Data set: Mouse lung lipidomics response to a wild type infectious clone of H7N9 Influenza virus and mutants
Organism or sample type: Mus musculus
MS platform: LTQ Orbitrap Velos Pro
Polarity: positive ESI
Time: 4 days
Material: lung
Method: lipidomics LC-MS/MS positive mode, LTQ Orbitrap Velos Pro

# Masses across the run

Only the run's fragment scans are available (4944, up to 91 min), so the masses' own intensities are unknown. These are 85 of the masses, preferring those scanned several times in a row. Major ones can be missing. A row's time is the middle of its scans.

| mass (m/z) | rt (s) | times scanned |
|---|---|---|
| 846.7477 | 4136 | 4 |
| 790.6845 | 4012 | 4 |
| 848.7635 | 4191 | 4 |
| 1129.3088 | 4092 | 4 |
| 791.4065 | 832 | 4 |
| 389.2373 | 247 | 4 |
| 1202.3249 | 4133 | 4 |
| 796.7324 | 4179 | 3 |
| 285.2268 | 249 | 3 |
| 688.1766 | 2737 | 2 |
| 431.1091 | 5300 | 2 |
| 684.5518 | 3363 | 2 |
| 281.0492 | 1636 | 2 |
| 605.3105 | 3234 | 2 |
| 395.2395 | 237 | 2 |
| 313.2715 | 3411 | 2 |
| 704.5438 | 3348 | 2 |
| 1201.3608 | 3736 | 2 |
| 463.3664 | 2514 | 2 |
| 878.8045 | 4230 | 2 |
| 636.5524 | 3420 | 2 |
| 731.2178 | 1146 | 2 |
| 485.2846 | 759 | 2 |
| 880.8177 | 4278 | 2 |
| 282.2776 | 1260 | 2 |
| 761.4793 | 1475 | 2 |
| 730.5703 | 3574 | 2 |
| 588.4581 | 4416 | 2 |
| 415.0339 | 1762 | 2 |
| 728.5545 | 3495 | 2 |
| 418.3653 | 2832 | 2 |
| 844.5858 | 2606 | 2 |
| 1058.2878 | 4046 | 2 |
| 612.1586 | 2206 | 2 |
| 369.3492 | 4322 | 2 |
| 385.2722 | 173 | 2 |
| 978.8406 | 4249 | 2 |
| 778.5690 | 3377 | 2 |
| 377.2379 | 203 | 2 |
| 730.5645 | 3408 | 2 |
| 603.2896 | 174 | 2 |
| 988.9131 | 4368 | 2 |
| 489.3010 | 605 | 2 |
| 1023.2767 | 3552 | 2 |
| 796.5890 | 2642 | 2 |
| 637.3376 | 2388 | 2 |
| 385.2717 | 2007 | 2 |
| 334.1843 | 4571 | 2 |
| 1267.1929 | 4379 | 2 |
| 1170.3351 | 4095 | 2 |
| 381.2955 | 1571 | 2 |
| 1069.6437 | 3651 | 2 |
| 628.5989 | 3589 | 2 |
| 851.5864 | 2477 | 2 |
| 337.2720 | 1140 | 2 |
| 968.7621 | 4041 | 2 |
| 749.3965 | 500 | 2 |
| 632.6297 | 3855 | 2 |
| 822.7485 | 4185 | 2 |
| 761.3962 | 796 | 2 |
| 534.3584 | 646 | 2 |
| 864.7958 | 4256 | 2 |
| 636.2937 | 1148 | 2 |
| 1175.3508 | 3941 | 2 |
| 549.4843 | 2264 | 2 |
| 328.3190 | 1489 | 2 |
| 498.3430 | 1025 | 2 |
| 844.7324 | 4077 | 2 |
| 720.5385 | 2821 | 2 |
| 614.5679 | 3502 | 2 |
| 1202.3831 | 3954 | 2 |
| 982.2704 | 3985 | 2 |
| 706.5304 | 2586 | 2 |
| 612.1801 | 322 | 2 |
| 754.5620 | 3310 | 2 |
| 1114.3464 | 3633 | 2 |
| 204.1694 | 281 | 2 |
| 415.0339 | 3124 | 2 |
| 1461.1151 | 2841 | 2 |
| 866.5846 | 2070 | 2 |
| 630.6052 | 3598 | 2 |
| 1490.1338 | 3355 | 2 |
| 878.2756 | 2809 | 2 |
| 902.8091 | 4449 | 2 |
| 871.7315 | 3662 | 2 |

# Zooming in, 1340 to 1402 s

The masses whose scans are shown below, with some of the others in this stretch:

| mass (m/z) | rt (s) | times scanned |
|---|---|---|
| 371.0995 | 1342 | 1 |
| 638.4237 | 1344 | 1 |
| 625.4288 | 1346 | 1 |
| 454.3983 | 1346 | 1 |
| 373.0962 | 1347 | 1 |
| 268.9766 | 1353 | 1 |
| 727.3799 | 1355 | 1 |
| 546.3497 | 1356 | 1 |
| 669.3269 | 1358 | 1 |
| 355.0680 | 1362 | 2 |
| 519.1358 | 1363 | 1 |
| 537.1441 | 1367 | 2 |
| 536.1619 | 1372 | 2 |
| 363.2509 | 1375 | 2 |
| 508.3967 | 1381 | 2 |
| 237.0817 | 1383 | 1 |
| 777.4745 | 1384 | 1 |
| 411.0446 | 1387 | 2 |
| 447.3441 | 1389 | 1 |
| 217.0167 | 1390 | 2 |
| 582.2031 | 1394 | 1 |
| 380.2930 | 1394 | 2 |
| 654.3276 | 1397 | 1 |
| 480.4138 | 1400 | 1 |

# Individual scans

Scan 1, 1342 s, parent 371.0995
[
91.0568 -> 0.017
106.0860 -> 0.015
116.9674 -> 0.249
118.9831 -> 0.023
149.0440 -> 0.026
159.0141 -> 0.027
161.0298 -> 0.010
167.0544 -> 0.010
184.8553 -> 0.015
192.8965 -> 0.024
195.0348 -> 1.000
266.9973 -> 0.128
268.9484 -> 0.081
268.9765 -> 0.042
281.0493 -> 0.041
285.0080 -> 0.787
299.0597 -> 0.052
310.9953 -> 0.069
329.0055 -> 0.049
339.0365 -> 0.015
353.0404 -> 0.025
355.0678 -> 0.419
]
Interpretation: Reads as siloxane background ion.

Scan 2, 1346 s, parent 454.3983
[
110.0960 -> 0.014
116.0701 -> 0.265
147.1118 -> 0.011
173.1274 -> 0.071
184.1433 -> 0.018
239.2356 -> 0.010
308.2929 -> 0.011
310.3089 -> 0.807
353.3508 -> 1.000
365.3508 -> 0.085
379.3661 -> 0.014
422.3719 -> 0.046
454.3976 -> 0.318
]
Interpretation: Ion formula probably C26H52N3O3+.
Peak assignments:
m/z 116.0701 C5H10NO2+
m/z 173.1274 C8H17N2O2+
m/z 310.3089 C20H40NO+ (C6H12N2O2 lost)
m/z 353.3508 C22H45N2O+ (C4H7NO2 lost)
m/z 365.3508 C23H45N2O+ (C3H7NO2 lost)
m/z 422.3719 C25H48N3O2+ (CH4O lost)
m/z 454.3976 C26H52N3O3+ (precursor)

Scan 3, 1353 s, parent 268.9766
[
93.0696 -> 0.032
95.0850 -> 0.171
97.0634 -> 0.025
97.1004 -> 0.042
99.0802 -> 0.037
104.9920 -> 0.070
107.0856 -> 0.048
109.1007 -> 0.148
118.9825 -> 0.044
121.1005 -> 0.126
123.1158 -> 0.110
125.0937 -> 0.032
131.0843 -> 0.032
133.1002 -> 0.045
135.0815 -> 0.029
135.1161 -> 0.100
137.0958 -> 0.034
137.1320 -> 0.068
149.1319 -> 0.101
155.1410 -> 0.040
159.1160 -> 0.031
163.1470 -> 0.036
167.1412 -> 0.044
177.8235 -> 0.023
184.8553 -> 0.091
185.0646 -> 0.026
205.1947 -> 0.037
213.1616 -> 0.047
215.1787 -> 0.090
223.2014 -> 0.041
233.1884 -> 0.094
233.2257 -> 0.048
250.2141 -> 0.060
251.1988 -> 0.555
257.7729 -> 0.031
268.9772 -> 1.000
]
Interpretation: No confident formula. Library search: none.

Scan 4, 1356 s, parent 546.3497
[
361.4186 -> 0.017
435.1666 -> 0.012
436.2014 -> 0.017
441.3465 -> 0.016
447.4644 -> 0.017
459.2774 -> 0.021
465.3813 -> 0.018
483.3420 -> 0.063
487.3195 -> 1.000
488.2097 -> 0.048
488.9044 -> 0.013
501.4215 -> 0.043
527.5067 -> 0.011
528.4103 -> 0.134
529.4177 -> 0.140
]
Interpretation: Ion formula C26H54NNaO7P+; adduct and structure open. A better scan would help confirm this.

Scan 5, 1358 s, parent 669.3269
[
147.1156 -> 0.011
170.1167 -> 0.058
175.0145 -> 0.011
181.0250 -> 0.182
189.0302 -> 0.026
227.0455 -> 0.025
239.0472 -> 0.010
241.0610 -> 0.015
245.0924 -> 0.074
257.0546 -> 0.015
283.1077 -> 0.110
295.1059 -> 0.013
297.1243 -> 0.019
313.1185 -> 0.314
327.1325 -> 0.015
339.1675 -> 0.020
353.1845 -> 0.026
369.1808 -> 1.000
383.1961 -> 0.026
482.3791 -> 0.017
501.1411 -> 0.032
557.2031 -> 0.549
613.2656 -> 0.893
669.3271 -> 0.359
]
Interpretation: Mass differences fit C4H8 to 613.2656. Low-mass fragments fit 170.1167 C9H16NO2+. Formula candidates: C41H46N2NaO5+ 0.17. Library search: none.

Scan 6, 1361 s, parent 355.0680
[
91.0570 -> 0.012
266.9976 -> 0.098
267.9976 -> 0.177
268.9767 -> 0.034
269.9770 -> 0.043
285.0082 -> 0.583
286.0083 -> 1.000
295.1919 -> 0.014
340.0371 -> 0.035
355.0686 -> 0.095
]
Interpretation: Reads as siloxane background ion. A better scan would help confirm this.

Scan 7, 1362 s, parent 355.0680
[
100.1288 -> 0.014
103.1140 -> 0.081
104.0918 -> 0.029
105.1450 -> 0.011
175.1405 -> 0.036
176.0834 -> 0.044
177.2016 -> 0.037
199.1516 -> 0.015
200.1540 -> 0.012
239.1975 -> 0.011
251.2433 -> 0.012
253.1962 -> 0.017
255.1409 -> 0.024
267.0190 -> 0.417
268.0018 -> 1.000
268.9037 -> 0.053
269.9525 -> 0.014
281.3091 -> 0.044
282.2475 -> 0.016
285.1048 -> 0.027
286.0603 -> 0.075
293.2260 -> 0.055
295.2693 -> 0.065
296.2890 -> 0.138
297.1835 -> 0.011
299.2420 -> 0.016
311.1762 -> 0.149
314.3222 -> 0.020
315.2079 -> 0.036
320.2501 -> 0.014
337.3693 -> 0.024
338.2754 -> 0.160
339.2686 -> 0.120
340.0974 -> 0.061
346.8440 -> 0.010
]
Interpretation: Reads as siloxane background ion. A better scan would help confirm this.

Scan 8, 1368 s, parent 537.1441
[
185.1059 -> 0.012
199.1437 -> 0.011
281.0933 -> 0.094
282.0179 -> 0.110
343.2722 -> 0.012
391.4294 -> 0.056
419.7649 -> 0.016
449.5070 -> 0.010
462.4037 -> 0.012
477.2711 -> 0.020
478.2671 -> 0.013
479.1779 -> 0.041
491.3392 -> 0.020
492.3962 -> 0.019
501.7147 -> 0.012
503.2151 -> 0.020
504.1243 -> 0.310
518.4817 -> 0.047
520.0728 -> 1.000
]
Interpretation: Reads as siloxane background ion. A better scan would help confirm this.

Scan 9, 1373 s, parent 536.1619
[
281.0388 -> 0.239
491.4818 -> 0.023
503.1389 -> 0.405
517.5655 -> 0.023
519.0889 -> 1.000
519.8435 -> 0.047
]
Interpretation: Reads as siloxane background ion. A better scan would help confirm this.

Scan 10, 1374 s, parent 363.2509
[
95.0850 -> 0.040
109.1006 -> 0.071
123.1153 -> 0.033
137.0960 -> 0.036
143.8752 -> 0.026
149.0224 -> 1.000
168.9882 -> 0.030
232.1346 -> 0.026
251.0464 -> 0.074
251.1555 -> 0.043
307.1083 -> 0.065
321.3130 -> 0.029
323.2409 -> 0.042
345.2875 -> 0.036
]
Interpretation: C22H35O4+; most likely C22H34O4 as [M+H]+. No structure assigned. A better scan would help confirm this.
Peak assignments:
m/z 109.1006 C8H13+
m/z 149.0224 C8H5O3+

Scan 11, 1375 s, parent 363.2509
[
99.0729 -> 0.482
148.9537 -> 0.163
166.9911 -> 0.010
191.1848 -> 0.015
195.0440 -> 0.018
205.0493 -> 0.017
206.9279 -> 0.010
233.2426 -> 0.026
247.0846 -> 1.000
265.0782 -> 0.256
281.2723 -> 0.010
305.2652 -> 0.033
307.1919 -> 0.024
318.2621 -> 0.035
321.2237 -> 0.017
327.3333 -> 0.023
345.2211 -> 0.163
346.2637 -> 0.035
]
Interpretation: Ion formula C22H35O4+; adduct and structure open. A better scan would help confirm this. Some main peaks are unassigned, so the spectrum may be mixed.

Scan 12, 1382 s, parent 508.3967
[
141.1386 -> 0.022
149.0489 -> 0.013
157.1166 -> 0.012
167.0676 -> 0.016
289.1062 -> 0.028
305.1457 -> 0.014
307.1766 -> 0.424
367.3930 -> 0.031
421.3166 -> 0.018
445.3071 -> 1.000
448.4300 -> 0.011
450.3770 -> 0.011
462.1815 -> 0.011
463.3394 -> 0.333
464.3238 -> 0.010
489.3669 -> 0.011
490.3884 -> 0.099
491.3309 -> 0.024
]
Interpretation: Ion formula probably C30H54NO5+. A better scan would help confirm this. Some main peaks are unassigned, so the spectrum may be mixed.

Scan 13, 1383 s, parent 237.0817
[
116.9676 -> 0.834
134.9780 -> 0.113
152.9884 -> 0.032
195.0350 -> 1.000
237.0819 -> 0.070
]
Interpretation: Reads as inorganic or metal-containing ion.

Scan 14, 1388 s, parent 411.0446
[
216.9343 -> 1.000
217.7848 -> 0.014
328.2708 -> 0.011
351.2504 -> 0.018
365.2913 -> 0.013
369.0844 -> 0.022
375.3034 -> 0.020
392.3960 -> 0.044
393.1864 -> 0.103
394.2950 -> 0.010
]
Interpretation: Reads as inorganic or metal-containing ion. A better scan would help confirm this.

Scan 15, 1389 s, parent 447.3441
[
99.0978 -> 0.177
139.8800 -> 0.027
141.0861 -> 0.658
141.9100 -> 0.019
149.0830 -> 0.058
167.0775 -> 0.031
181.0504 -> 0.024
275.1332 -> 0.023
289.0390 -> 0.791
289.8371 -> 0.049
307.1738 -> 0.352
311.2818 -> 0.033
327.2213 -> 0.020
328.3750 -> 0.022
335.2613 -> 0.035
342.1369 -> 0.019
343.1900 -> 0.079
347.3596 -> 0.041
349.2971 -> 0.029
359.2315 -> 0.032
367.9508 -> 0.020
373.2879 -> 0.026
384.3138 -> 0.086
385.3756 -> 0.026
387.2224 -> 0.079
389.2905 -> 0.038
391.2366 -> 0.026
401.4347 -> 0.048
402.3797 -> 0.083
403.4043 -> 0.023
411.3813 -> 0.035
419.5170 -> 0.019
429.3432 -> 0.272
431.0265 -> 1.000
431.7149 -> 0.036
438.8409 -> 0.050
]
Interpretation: Ion formula probably C28H47O4+. A better scan would help confirm this. Some main peaks are unassigned, so the spectrum may be mixed.

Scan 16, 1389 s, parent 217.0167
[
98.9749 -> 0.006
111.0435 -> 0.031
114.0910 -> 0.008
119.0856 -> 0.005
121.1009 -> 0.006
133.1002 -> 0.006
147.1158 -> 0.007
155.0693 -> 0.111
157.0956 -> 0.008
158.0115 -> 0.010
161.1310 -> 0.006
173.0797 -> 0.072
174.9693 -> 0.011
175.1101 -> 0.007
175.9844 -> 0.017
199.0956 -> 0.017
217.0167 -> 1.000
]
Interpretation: Mass differences fit C3H6 to 174.9693. Low-mass fragments fit 111.0435 C6H7O2+. No confident formula. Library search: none.

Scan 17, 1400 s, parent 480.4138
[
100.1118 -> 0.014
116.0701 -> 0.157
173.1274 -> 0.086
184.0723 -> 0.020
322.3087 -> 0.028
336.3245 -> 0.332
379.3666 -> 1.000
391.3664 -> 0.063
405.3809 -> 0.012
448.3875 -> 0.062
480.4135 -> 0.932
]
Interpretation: Low-mass fragments fit 173.1274 C8H17N2O2+, 116.0701 C5H10NO2+. Formula candidates: C28H54N3O3+ 0.30. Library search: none.

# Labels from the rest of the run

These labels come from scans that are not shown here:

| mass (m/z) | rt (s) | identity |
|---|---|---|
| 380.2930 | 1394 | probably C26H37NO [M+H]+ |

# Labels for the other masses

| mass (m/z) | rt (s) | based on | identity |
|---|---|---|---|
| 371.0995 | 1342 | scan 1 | probably a siloxane background ion |
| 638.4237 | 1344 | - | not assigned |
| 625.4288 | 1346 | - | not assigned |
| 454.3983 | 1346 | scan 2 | tentatively C26H52N3O3+ |
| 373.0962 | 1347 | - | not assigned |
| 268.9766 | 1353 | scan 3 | not assigned |
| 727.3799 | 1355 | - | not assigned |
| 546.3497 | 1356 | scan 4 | probably C26H54NNaO7P+ |
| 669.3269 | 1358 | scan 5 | not assigned |
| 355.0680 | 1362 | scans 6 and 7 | probably a siloxane background ion |
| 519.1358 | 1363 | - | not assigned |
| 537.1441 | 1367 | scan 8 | probably a siloxane background ion |
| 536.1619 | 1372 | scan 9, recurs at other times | probably a siloxane background ion (perhaps background, or a peak's tail) |
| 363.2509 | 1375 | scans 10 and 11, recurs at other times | probably C22H34O4 [M+H]+ (perhaps background, or a peak's tail) |
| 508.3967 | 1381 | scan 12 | tentatively C30H54NO5+ (the spectrum may be mixed) |
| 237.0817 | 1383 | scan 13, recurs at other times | probably an inorganic or metal-containing ion (perhaps background, or a peak's tail) |
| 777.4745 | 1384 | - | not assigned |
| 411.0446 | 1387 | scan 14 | probably an inorganic or metal-containing ion |
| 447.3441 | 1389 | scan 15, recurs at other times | tentatively C28H47O4+ (the spectrum may be mixed) (perhaps background, or a peak's tail) |
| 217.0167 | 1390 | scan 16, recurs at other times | not assigned (perhaps background, or a peak's tail) |
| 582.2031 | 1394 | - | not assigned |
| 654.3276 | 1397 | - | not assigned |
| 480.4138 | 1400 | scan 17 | not assigned |